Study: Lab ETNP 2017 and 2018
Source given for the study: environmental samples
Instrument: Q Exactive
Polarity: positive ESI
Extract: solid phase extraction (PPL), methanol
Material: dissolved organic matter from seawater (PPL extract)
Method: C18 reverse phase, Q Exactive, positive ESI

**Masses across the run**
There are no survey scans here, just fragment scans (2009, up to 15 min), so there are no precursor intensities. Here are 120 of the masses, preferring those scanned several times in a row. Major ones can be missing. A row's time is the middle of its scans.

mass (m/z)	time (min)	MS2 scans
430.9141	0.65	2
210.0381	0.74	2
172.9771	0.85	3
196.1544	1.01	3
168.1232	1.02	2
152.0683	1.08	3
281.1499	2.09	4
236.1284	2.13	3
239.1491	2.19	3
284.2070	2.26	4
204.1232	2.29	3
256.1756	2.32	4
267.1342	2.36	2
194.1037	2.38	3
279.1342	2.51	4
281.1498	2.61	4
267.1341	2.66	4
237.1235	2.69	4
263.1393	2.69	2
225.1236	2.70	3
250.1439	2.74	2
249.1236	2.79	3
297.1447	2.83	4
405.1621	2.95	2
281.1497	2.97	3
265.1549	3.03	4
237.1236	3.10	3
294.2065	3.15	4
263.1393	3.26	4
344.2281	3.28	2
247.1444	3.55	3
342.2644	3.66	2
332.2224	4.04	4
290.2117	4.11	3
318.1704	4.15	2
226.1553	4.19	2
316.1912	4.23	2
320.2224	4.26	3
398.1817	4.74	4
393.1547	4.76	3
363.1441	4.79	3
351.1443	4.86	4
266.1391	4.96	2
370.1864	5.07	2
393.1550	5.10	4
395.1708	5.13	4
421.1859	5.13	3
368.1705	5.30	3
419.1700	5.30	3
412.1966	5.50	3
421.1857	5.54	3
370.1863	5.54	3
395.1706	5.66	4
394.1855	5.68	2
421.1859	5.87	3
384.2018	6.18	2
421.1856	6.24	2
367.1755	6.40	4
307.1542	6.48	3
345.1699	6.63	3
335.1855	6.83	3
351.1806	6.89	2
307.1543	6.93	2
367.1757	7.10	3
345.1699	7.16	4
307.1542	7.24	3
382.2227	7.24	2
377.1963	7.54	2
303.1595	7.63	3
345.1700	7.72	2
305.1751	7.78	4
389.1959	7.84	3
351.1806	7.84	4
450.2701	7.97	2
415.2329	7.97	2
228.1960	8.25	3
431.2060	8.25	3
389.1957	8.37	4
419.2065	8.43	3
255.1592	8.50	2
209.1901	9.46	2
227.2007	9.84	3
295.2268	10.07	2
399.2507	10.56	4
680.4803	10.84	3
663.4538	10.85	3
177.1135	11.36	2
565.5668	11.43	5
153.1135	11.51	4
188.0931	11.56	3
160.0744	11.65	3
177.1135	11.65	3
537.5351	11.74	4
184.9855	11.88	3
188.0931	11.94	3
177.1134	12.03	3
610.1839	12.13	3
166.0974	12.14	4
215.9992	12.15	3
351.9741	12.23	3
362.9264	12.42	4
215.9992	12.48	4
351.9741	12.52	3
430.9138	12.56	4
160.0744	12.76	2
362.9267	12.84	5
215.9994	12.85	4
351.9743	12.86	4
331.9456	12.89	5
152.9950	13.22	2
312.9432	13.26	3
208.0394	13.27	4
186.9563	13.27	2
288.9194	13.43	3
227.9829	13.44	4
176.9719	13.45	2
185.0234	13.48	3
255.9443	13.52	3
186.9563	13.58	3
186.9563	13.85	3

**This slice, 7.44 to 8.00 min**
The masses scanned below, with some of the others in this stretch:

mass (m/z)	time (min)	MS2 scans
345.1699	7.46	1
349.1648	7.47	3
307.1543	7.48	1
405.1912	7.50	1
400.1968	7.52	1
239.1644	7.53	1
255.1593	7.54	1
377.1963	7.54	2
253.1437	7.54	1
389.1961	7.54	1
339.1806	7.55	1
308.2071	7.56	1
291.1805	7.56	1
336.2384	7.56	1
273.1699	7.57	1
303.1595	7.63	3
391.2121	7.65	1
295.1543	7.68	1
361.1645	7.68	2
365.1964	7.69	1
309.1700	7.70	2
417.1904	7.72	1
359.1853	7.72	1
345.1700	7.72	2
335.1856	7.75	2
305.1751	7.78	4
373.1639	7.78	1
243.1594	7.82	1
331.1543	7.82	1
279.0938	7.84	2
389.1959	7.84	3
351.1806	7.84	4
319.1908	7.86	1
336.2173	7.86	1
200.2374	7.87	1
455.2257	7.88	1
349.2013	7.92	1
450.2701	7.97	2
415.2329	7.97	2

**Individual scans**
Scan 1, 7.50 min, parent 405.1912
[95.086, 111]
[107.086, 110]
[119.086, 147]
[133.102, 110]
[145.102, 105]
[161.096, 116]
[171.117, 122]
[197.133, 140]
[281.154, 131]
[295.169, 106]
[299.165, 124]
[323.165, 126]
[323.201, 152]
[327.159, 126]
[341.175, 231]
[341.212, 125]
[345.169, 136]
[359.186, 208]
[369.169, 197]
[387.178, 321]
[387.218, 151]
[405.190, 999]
Likely formula C22H28O7 ([M+H]+, ion C22H29O7+). Confidence 0.87.
Peak assignments: m/z 95.086 C7H11+; m/z 107.086 C8H11+; m/z 119.086 C9H11+; m/z 133.102 C10H13+; m/z 145.102 C11H13+; m/z 161.096 C11H13O+; m/z 171.117 C13H15+; m/z 197.133 C15H17+; m/z 281.154 C19H21O2+; m/z 295.169 C20H23O2+; m/z 299.165 C19H23O3+; m/z 323.165 C21H23O3+; m/z 327.159 C20H23O4+ loss of C2H6O3; m/z 341.175 C21H25O4+ loss of CH2O2 + H2O; m/z 345.169 C20H25O5+ loss of C2H4O2; m/z 359.186 C21H27O5+ loss of CH2O2; m/z 405.190 precursor

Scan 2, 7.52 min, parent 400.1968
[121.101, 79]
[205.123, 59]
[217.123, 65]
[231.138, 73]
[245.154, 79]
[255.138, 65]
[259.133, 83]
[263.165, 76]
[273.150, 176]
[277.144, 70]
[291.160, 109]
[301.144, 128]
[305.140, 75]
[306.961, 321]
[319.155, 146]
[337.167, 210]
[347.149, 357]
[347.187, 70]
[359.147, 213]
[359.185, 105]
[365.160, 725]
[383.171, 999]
Likely formula C19H26O8 ([M+NH4]+, ion C19H30NO8+). Confidence 0.96.
Peak assignments: m/z 121.101 C9H13+; m/z 205.123 C13H17O2+; m/z 217.123 C14H17O2+; m/z 231.138 C15H19O2+; m/z 245.154 C16H21O2+; m/z 255.138 C17H19O2+; m/z 259.133 C16H19O3+; m/z 263.165 C16H23O3+; m/z 277.144 C16H21O4+; m/z 291.160 C17H23O4+; m/z 301.144 C18H21O4+; m/z 319.155 C18H23O5+; m/z 347.149 C19H23O6+ loss of 2 H2O + NH3; m/z 365.160 C19H25O7+ loss of H2O + NH3; m/z 383.171 C19H27O8+ loss of NH3

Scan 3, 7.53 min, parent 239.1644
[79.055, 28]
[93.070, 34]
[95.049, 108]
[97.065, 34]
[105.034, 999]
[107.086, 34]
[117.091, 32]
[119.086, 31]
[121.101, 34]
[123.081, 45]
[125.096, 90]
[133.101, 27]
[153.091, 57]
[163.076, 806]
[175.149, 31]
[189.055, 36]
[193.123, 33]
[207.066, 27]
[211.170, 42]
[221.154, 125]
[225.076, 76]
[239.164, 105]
Ion formula C14H23O3+; adduct and structure open. Confidence 0.96.
Peak assignments: m/z 95.049 C6H7O+; m/z 105.034 C7H5O+; m/z 123.081 C8H11O+; m/z 125.096 C8H13O+; m/z 153.091 C9H13O2+ loss of C5H10O; m/z 211.170 C13H23O2+ loss of CO; m/z 221.154 C14H21O2+ loss of H2O; m/z 239.164 precursor

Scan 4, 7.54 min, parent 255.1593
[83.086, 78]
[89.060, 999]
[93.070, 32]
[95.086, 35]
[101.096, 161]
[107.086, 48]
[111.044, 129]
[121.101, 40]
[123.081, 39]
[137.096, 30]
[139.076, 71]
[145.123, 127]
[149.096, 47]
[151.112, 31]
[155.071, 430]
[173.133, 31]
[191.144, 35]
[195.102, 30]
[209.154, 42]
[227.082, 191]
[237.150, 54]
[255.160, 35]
Ion formula probably C14H23O4+. Confidence 0.82.
Peak assignments: m/z 83.086 C6H11+; m/z 101.096 C6H13O+; m/z 107.086 C8H11+; m/z 111.044 C6H7O2+; m/z 121.101 C9H13+; m/z 139.076 C8H11O2+; m/z 145.123 C8H17O2+; m/z 149.096 C10H13O+; m/z 155.071 C8H11O3+; m/z 209.154 C13H21O2+ loss of CH2O2; m/z 255.160 precursor

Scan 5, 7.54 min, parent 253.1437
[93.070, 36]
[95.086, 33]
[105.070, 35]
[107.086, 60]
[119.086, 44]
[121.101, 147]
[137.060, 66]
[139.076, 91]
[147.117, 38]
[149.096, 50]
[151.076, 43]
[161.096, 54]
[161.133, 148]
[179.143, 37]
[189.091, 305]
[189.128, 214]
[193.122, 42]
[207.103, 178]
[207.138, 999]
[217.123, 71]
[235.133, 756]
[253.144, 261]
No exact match. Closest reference: a known compound, CC(C(=O)O)=C1CCC2(C)CCC(O)C(C)C2C1=O ([M+H]+ 267.1591), shifted by -14.0157 (-CH2). Formula C14H20O4, [M+H]+. Suggests one CH2 fewer (demethylated form or lower homolog). The formula is firmer than the structure.
Peak assignments: m/z 93.070 C7H9+; m/z 95.086 C7H11+; m/z 105.070 C8H9+; m/z 107.086 C8H11+; m/z 119.086 C9H11+; m/z 121.101 C9H13+; m/z 147.117 C11H15+; m/z 149.096 C10H13O+; m/z 161.096 C11H13O+ loss of C3H8O3; m/z 161.133 C12H17+ loss of C2H4O4; m/z 179.143 C12H19O+ loss of C2H2O3; m/z 189.128 C13H17O+ loss of CH2O2 + H2O; m/z 193.122 C12H17O2+ loss of C2H4O2; m/z 207.138 C13H19O2+ loss of CH2O2; m/z 217.123 C14H17O2+ loss of 2 H2O; m/z 235.133 C14H19O3+ loss of H2O; m/z 253.144 precursor

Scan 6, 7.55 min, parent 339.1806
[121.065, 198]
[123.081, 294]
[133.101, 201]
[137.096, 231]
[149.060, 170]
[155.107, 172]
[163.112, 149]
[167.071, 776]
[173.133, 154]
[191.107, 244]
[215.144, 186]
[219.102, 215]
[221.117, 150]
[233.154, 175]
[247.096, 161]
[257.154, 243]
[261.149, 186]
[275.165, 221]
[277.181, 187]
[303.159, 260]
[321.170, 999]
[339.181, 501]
Likely formula C18H26O6 ([M+H]+, ion C18H27O6+). Confidence 0.84.
Peak assignments: m/z 121.065 C8H9O+; m/z 123.081 C8H11O+; m/z 133.101 C10H13+; m/z 137.096 C9H13O+; m/z 149.060 C9H9O2+; m/z 155.107 C9H15O2+; m/z 163.112 C11H15O+; m/z 167.071 C9H11O3+; m/z 173.133 C13H17+; m/z 191.107 C12H15O2+; m/z 215.144 C15H19O+; m/z 219.102 C13H15O3+; m/z 221.117 C13H17O3+; m/z 233.154 C15H21O2+; m/z 257.154 C17H21O2+; m/z 261.149 C16H21O3+ loss of C2H6O3; m/z 275.165 C17H23O3+ loss of CH2O2 + H2O; m/z 277.181 C17H25O3+ loss of CH2O3; m/z 303.159 C18H23O4+ loss of 2 H2O; m/z 321.170 C18H25O5+ loss of H2O; m/z 339.181 precursor

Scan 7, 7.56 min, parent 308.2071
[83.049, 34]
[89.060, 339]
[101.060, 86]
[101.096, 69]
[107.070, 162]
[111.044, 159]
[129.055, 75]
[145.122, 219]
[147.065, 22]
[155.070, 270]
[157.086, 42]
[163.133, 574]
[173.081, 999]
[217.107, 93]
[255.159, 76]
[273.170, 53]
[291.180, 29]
Ion formula C14H30NO6+; adduct and structure open. Confidence 1.00.
Peak assignments: m/z 89.060 C4H9O2+; m/z 101.060 C5H9O2+; m/z 101.096 C6H13O+; m/z 107.070 C4H11O3+; m/z 111.044 C6H7O2+; m/z 129.055 C6H9O3+; m/z 145.122 C8H17O2+; m/z 155.070 C8H11O3+; m/z 157.086 C8H13O3+; m/z 163.133 C8H19O3+; m/z 255.159 C14H23O4+ loss of 2 H2O + NH3; m/z 273.170 C14H25O5+ loss of H2O + NH3

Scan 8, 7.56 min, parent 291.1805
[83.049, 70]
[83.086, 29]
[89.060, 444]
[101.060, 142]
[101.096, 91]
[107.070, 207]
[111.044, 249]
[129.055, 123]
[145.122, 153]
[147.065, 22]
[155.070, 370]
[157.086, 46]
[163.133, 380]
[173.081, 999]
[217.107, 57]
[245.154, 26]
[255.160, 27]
Likely formula C14H26O6 ([M+H]+, ion C14H27O6+). Confidence 0.98.
Candidates for C14H26O6 [M+H]+, with the chance of each: 46% 6-[2-(2-butoxyethoxy)ethoxy]-6-oxohexanoic acid, CCCCOCCOCCOC(=O)CCCCC(=O)O; 54% not listed
Peak assignments: m/z 83.049 C5H7O+; m/z 89.060 C4H9O2+; m/z 101.060 C5H9O2+; m/z 101.096 C6H13O+; m/z 107.070 C4H11O3+; m/z 111.044 C6H7O2+; m/z 129.055 C6H9O3+; m/z 145.122 C8H17O2+; m/z 155.070 C8H11O3+; m/z 157.086 C8H13O3+; m/z 163.133 C8H19O3+; m/z 173.081 C8H13O4+; m/z 217.107 C10H17O5+ loss of C4H10O

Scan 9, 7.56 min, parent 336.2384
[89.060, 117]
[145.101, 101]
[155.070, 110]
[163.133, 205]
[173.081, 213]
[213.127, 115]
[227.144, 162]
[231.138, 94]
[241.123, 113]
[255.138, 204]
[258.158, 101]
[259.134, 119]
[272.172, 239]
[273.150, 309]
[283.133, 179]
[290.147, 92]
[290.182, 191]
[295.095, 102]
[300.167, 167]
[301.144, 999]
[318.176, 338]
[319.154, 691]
Ion formula C16H34NO6+; adduct and structure open. This scan alone may not settle the call. Much of the strong signal is not assigned to this ion.

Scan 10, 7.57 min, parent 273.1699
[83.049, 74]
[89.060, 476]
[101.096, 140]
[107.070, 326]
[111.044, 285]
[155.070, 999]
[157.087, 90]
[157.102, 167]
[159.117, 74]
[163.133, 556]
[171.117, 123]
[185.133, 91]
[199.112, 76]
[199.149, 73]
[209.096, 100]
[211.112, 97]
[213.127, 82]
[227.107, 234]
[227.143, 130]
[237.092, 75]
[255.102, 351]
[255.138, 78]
Ion formula probably C14H25O5+. Confidence 0.83.
Candidates for C14H26O6 [M+H-H2O]+, with the chance of each: 14% 6-[2-(2-butoxyethoxy)ethoxy]-6-oxohexanoic acid, CCCCOCCOCCOC(=O)CCCCC(=O)O; 86% not listed
Peak assignments: m/z 83.049 C5H7O+; m/z 89.060 C4H9O2+; m/z 101.096 C6H13O+; m/z 107.070 C4H11O3+; m/z 111.044 C6H7O2+; m/z 155.070 C8H11O3+; m/z 157.087 C8H13O3+; m/z 157.102 C12H13+; m/z 159.117 C12H15+; m/z 163.133 C8H19O3+; m/z 171.117 C13H15+

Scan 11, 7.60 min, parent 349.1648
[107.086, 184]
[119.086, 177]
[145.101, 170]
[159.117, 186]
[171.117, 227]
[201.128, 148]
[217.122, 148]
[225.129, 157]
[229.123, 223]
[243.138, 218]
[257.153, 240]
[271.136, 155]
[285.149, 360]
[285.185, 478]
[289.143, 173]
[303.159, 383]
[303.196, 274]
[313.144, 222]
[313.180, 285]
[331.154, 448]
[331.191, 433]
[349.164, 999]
Likely formula C19H24O6 ([M+H]+, ion C19H25O6+). Confidence 0.87.
Peak assignments: m/z 107.086 C8H11+; m/z 119.086 C9H11+; m/z 145.101 C11H13+; m/z 159.117 C12H15+; m/z 171.117 C13H15+; m/z 201.128 C14H17O+; m/z 217.122 C14H17O2+; m/z 229.123 C15H17O2+; m/z 243.138 C16H19O2+; m/z 257.153 C17H21O2+ loss of C2H4O4; m/z 285.149 C18H21O3+ loss of CH2O2 + H2O; m/z 289.143 C17H21O4+ loss of C2H4O2; m/z 303.159 C18H23O4+ loss of CH2O2; m/z 313.144 C19H21O4+ loss of 2 H2O; m/z 331.154 C19H23O5+ loss of H2O; m/z 349.164 precursor

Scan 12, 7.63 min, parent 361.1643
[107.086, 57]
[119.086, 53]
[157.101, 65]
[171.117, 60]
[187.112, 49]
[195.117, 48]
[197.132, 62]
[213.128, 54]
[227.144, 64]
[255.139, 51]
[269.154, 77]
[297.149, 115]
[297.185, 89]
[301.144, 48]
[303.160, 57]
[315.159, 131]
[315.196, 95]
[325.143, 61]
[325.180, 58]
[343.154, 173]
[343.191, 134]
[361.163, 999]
Likely formula C20H24O6 ([M+H]+, ion C20H25O6+). Confidence 0.73.
Peak assignments: m/z 107.086 C8H11+; m/z 119.086 C9H11+; m/z 157.101 C12H13+; m/z 171.117 C13H15+; m/z 187.112 C13H15O+; m/z 195.117 C15H15+; m/z 197.132 C15H17+; m/z 213.128 C15H17O+; m/z 227.144 C16H19O+; m/z 255.139 C17H19O2+; m/z 269.154 C18H21O2+ loss of C2H4O4; m/z 297.149 C19H21O3+ loss of CH2O2 + H2O; m/z 301.144 C18H21O4+ loss of C2H4O2; m/z 303.160 C18H23O4+ loss of C2H2O2; m/z 315.159 C19H23O4+ loss of CH2O2; m/z 325.143 C20H21O4+ loss of 2 H2O; m/z 343.154 C20H23O5+ loss of H2O; m/z 361.163 precursor

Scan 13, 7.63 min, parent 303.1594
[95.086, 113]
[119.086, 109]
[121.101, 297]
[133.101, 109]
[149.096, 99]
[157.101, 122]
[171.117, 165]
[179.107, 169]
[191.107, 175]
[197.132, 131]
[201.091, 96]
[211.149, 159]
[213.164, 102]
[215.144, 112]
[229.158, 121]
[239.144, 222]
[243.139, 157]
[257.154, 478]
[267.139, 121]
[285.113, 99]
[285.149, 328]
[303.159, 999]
Ion formula C18H23O4+; adduct and structure open. Confidence 1.00.
Peak assignments: m/z 95.086 C7H11+; m/z 119.086 C9H11+; m/z 121.101 C9H13+; m/z 133.101 C10H13+; m/z 149.096 C10H13O+; m/z 157.101 C12H13+; m/z 171.117 C13H15+; m/z 179.107 C11H15O2+; m/z 191.107 C12H15O2+; m/z 197.132 C15H17+; m/z 201.091 C13H13O2+; m/z 211.149 C16H19+ loss of C2H4O4; m/z 213.164 C16H21+ loss of C2H2O4; m/z 215.144 C15H19O+ loss of C3H4O3; m/z 229.158 C16H21O+ loss of C2H2O3; m/z 239.144 C17H19O+ loss of CH2O2 + H2O; m/z 243.139 C16H19O2+ loss of C2H4O2; m/z 257.154 C17H21O2+ loss of CH2O2; m/z 267.139 C18H19O2+ loss of 2 H2O; m/z 285.149 C18H21O3+ loss of H2O; m/z 303.159 precursor

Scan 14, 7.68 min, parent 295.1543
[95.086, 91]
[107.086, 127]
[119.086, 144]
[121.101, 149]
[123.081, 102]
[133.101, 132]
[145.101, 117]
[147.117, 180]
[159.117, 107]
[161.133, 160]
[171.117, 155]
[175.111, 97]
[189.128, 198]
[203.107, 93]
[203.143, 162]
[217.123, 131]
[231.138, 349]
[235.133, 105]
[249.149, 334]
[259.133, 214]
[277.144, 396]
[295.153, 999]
Likely formula C16H22O5 ([M+H]+, ion C16H23O5+). Confidence 0.80.
Peak assignments: m/z 95.086 C7H11+; m/z 107.086 C8H11+; m/z 119.086 C9H11+; m/z 121.101 C9H13+; m/z 123.081 C8H11O+; m/z 133.101 C10H13+; m/z 145.101 C11H13+; m/z 147.117 C11H15+; m/z 159.117 C12H15+; m/z 161.133 C12H17+; m/z 171.117 C13H15+; m/z 175.111 C12H15O+; m/z 189.128 C13H17O+; m/z 203.107 C13H15O2+ loss of C3H8O3; m/z 203.143 C14H19O+ loss of C2H4O4; m/z 217.123 C14H17O2+ loss of C2H6O3; m/z 231.138 C15H19O2+ loss of CH2O2 + H2O; m/z 235.133 C14H19O3+ loss of C2H4O2; m/z 249.149 C15H21O3+ loss of CH2O2; m/z 259.133 C16H19O3+ loss of 2 H2O; m/z 277.144 C16H21O4+ loss of H2O; m/z 295.153 precursor

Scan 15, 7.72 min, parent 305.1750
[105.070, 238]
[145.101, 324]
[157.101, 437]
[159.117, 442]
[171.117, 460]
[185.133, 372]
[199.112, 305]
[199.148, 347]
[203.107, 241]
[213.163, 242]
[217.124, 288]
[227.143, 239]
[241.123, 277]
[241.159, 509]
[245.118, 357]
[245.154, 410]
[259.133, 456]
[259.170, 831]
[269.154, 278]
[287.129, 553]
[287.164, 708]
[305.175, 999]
Ion formula C18H25O4+; adduct and structure open. Confidence 1.00.
Peak assignments: m/z 105.070 C8H9+; m/z 145.101 C11H13+; m/z 157.101 C12H13+; m/z 159.117 C12H15+; m/z 171.117 C13H15+; m/z 185.133 C14H17+; m/z 199.112 C14H15O+; m/z 199.148 C15H19+; m/z 203.107 C13H15O2+; m/z 213.163 C16H21+ loss of C2H4O4; m/z 227.143 C16H19O+ loss of C2H6O3; m/z 241.123 C16H17O2+; m/z 241.159 C17H21O+ loss of CH2O2 + H2O; m/z 245.118 C15H17O3+ loss of C3H8O; m/z 245.154 C16H21O2+ loss of C2H4O2; m/z 259.133 C16H19O3+ loss of C2H6O; m/z 259.170 C17H23O2+ loss of CH2O2; m/z 269.154 C18H21O2+ loss of 2 H2O; m/z 287.164 C18H23O3+ loss of H2O; m/z 305.175 precursor

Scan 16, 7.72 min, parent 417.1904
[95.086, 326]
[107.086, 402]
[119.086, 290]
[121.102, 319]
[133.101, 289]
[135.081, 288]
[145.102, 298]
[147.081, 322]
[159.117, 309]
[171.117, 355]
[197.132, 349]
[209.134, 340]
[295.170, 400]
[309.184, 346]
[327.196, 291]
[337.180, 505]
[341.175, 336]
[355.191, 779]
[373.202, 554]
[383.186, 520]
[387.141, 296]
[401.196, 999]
Ion formula probably C23H29O7+. Confidence 0.55.
Peak assignments: m/z 95.086 C7H11+; m/z 107.086 C8H11+; m/z 119.086 C9H11+; m/z 121.102 C9H13+; m/z 133.101 C10H13+; m/z 135.081 C9H11O+; m/z 145.102 C11H13+; m/z 147.081 C10H11O+; m/z 159.117 C12H15+; m/z 171.117 C13H15+; m/z 197.132 C15H17+; m/z 209.134 C16H17+; m/z 295.170 C20H23O2+; m/z 309.184 C21H25O2+; m/z 327.196 C21H27O3+ loss of C2H2O4; m/z 337.180 C22H25O3+ loss of CH4O4; m/z 341.175 C21H25O4+ loss of C2H4O3; m/z 355.191 C22H27O4+ loss of CH2O3; m/z 373.202 C22H29O5+ loss of CO2

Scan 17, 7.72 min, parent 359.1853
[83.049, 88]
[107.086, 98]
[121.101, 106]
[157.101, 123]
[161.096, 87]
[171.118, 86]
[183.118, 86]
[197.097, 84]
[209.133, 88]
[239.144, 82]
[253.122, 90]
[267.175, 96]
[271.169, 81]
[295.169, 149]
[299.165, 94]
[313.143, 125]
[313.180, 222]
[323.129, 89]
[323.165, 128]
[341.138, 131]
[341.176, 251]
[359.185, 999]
Ion formula C21H27O5+; adduct and structure open. Confidence 1.00.
Peak assignments: m/z 83.049 C5H7O+; m/z 107.086 C8H11+; m/z 121.101 C9H13+; m/z 157.101 C12H13+; m/z 161.096 C11H13O+; m/z 171.118 C13H15+; m/z 183.118 C14H15+; m/z 197.097 C14H13O+; m/z 209.133 C16H17+; m/z 239.144 C17H19O+; m/z 253.122 C17H17O2+; m/z 267.175 C19H23O+ loss of C2H4O4; m/z 271.169 C18H23O2+ loss of C3H4O3; m/z 295.169 C20H23O2+ loss of CH2O2 + H2O; m/z 299.165 C19H23O3+ loss of C2H4O2; m/z 313.143 C19H21O4+ loss of C2H6O; m/z 313.180 C20H25O3+ loss of CH2O2; m/z 323.165 C21H23O3+ loss of 2 H2O; m/z 341.176 C21H25O4+ loss of H2O; m/z 359.185 precursor

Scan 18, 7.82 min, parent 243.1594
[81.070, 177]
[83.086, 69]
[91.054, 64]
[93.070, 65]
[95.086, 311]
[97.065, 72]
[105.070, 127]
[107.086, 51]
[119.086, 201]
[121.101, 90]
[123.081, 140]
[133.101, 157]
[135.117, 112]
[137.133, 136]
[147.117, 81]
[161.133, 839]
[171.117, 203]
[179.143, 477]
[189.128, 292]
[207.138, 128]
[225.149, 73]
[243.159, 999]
Likely formula C13H22O4 ([M+H]+, ion C13H23O4+). Confidence 0.97. Class: Fatty Acyls.
Peak assignments: m/z 81.070 C6H9+; m/z 83.086 C6H11+; m/z 91.054 C7H7+; m/z 93.070 C7H9+; m/z 95.086 C7H11+; m/z 97.065 C6H9O+; m/z 105.070 C8H9+; m/z 107.086 C8H11+; m/z 119.086 C9H11+; m/z 121.101 C9H13+; m/z 123.081 C8H11O+; m/z 133.101 C10H13+; m/z 135.117 C10H15+; m/z 137.133 C10H17+; m/z 147.117 C11H15+; m/z 161.133 C12H17+; m/z 171.117 C13H15+; m/z 179.143 C12H19O+ loss of CH2O2 + H2O; m/z 189.128 C13H17O+ loss of 3 H2O; m/z 207.138 C13H19O2+ loss of 2 H2O; m/z 225.149 C13H21O3+ loss of H2O; m/z 243.159 precursor

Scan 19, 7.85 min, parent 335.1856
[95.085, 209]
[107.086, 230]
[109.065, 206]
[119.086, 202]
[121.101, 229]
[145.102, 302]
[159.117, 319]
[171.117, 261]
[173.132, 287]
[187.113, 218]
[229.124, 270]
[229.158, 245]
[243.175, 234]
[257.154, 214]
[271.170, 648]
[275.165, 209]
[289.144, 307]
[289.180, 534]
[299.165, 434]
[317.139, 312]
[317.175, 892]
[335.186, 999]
Ion formula C19H27O5+; adduct and structure open. Confidence 1.00.
Peak assignments: m/z 95.085 C7H11+; m/z 107.086 C8H11+; m/z 109.065 C7H9O+; m/z 119.086 C9H11+; m/z 121.101 C9H13+; m/z 145.102 C11H13+; m/z 159.117 C12H15+; m/z 171.117 C13H15+; m/z 173.132 C13H17+; m/z 187.113 C13H15O+; m/z 229.124 C15H17O2+; m/z 229.158 C16H21O+; m/z 243.175 C17H23O+ loss of C2H4O4; m/z 257.154 C17H21O2+ loss of C2H6O3; m/z 271.170 C18H23O2+ loss of CH2O2 + H2O; m/z 275.165 C17H23O3+ loss of C2H4O2; m/z 289.144 C17H21O4+ loss of C2H6O; m/z 289.180 C18H25O3+ loss of CH2O2; m/z 299.165 C19H23O3+ loss of 2 H2O; m/z 317.175 C19H25O4+ loss of H2O; m/z 335.186 precursor

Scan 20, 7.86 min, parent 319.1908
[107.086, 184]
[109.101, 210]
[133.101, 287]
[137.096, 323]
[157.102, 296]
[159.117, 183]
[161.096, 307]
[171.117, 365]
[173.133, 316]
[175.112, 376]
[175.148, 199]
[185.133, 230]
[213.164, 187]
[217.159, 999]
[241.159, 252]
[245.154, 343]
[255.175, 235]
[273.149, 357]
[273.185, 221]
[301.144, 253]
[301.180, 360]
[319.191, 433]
Ion formula C19H27O4+; adduct and structure open. Confidence 1.00.
Peak assignments: m/z 107.086 C8H11+; m/z 109.101 C8H13+; m/z 133.101 C10H13+; m/z 137.096 C9H13O+; m/z 157.102 C12H13+; m/z 159.117 C12H15+; m/z 161.096 C11H13O+; m/z 171.117 C13H15+; m/z 173.133 C13H17+; m/z 175.112 C12H15O+; m/z 175.148 C13H19+; m/z 185.133 C14H17+; m/z 213.164 C16H21+; m/z 217.159 C15H21O+; m/z 241.159 C17H21O+ loss of C2H6O3; m/z 245.154 C16H21O2+ loss of C3H6O2; m/z 255.175 C18H23O+ loss of CH2O2 + H2O; m/z 273.149 C17H21O3+ loss of C2H6O; m/z 273.185 C18H25O2+ loss of CH2O2; m/z 301.180 C19H25O3+ loss of H2O; m/z 319.191 precursor

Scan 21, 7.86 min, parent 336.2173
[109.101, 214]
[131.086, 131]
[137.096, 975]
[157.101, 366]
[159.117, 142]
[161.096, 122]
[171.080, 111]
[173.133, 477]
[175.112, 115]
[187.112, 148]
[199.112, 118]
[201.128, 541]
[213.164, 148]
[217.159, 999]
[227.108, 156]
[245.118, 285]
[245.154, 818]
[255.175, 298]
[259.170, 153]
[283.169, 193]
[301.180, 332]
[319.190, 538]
Likely formula C19H26O4 ([M+NH4]+, ion C19H30NO4+). Confidence 0.99.
Peak assignments: m/z 109.101 C8H13+; m/z 131.086 C10H11+; m/z 137.096 C9H13O+; m/z 157.101 C12H13+; m/z 159.117 C12H15+; m/z 161.096 C11H13O+; m/z 171.080 C12H11O+; m/z 173.133 C13H17+; m/z 175.112 C12H15O+; m/z 187.112 C13H15O+; m/z 201.128 C14H17O+; m/z 213.164 C16H21+; m/z 217.159 C15H21O+; m/z 245.154 C16H21O2+ loss of C3H9NO2; m/z 255.175 C18H23O+; m/z 259.170 C17H23O2+ loss of C2H7NO2; m/z 283.169 C19H23O2+ loss of 2 H2O + NH3; m/z 301.180 C19H25O3+ loss of H2O + NH3; m/z 319.190 C19H27O4+ loss of NH3

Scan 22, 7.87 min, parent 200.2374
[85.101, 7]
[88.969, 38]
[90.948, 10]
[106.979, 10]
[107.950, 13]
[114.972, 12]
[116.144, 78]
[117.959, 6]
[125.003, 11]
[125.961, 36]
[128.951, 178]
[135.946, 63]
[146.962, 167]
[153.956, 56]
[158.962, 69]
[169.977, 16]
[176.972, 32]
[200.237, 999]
Ion formula probably C13H30N+. This spectrum alone may not be enough to confirm it.

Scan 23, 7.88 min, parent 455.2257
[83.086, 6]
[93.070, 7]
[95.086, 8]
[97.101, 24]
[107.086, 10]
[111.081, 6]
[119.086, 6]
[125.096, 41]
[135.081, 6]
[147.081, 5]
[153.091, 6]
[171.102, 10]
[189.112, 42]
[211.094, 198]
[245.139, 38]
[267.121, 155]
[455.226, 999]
Ion formula probably C21H36NaO9+.
Peak assignments: m/z 95.086 C7H11+; m/z 97.101 C7H13+; m/z 107.086 C8H11+; m/z 125.096 C8H13O+; m/z 171.102 C9H15O3+; m/z 189.112 C9H17O4+; m/z 211.094 C9H16NaO4+; m/z 245.139 C12H21O5+; m/z 267.121 C12H20NaO5+; m/z 455.226 precursor

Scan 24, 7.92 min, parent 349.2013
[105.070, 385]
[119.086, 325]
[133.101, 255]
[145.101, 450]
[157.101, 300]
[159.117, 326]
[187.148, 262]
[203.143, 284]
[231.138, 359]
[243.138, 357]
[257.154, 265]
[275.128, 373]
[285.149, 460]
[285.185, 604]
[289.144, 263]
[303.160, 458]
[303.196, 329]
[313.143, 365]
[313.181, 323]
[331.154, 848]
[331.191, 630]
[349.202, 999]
Likely formula C20H28O5 ([M+H]+, ion C20H29O5+). Confidence 0.86.
Peak assignments: m/z 105.070 C8H9+; m/z 119.086 C9H11+; m/z 133.101 C10H13+; m/z 145.101 C11H13+; m/z 157.101 C12H13+; m/z 159.117 C12H15+; m/z 187.148 C14H19+; m/z 203.143 C14H19O+; m/z 231.138 C15H19O2+; m/z 243.138 C16H19O2+; m/z 257.154 C17H21O2+ loss of C3H8O3; m/z 275.128 C16H19O4+ loss of C4H10O; m/z 285.149 C18H21O3+; m/z 285.185 C19H25O2+ loss of CH2O2 + H2O; m/z 289.144 C17H21O4+ loss of C3H8O; m/z 303.160 C18H23O4+ loss of C2H6O; m/z 303.196 C19H27O3+ loss of CH2O2; m/z 313.181 C20H25O3+ loss of 2 H2O; m/z 331.191 C20H27O4+ loss of H2O; m/z 349.202 precursor

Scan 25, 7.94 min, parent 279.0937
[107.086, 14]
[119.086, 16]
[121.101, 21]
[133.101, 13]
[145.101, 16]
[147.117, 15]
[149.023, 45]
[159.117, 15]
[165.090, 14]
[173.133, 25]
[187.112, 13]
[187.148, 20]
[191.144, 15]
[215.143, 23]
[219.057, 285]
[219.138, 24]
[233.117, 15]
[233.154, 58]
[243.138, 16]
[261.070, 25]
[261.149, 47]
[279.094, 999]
Ion formula C18H16OP+; adduct and structure open.

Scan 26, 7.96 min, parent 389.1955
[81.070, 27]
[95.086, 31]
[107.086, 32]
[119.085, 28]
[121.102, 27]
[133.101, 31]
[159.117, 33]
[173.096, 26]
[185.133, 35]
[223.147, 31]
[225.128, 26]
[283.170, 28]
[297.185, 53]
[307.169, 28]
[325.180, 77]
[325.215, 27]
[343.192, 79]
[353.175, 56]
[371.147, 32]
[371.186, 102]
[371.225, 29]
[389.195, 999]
Ion formula probably C22H29O6+. Confidence 0.89.
Peak assignments: m/z 81.070 C6H9+; m/z 95.086 C7H11+; m/z 107.086 C8H11+; m/z 119.085 C9H11+; m/z 121.102 C9H13+; m/z 133.101 C10H13+; m/z 159.117 C12H15+; m/z 173.096 C12H13O+; m/z 185.133 C14H17+; m/z 225.128 C16H17O+; m/z 283.170 C19H23O2+; m/z 297.185 C20H25O2+ loss of C2H4O4; m/z 307.169 C21H23O2+; m/z 325.180 C21H25O3+ loss of CH2O2 + H2O; m/z 343.192 C21H27O4+ loss of CH2O2; m/z 353.175 C22H25O4+ loss of 2 H2O; m/z 371.186 C22H27O5+ loss of H2O; m/z 389.195 precursor

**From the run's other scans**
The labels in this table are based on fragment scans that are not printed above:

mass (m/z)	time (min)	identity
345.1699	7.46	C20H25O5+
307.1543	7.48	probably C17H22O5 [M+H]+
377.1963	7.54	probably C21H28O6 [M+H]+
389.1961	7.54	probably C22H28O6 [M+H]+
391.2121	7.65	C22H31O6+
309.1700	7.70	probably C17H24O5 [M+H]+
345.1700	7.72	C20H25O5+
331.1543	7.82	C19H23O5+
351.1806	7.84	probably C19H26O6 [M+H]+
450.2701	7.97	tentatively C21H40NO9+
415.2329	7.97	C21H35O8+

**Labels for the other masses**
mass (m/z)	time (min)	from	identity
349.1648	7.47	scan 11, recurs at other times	probably C19H24O6 [M+H]+ (perhaps background, or a peak's tail)
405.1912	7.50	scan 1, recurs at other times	probably C22H28O7 [M+H]+ (perhaps background, or a peak's tail)
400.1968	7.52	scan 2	probably C19H26O8 [M+NH4]+
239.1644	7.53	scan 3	C14H23O3+
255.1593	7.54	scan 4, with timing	probably [M+H-2H2O]+ of the molecule that gives 291.1805 (C14H26O6)
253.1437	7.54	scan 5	probably C14H20O4 [M+H]+
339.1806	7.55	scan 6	probably C18H26O6 [M+H]+
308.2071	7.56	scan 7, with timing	probably [M+NH4]+ of the molecule that gives 291.1805 (C14H26O6)
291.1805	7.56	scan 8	probably C14H26O6 [M+H]+
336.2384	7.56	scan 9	probably C16H34NO6+ (the spectrum may be mixed)
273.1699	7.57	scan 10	tentatively C14H25O5+
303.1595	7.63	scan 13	C18H23O4+
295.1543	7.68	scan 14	probably C16H22O5 [M+H]+
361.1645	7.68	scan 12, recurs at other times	probably C20H24O6 [M+H]+ (perhaps background, or a peak's tail)
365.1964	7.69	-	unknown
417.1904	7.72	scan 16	tentatively C23H29O7+
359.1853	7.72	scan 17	C21H27O5+
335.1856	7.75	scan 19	C19H27O5+
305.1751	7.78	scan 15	C18H25O4+
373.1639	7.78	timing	probably [M+Na]+ of the molecule that gives 351.1806 (C19H26O6)
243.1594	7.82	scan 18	probably C13H22O4 [M+H]+
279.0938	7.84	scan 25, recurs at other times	probably C18H16OP+ (perhaps background, or a peak's tail)
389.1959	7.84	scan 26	tentatively C22H29O6+
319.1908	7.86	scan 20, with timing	probably [M+H]+ of the molecule that gives 336.2173 (C19H26O4)
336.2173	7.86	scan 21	probably C19H26O4 [M+NH4]+
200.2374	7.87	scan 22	tentatively C13H30N+
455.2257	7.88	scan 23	tentatively C21H36NaO9+
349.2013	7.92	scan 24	probably C20H28O5 [M+H]+

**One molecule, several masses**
- At 7.56 min, 3 masses probably come from one molecule, C14H26O6: 291.1805 [M+H]+, 308.2071 [M+NH4]+ and 255.1593 [M+H-2H2O]+.
- At 7.84 min, 2 masses probably come from one molecule, C19H26O6: 351.1806 [M+H]+ and 373.1639 [M+Na]+.
- At 7.86 min, 2 masses probably come from one molecule, C19H26O4: 336.2173 [M+NH4]+ and 319.1908 [M+H]+.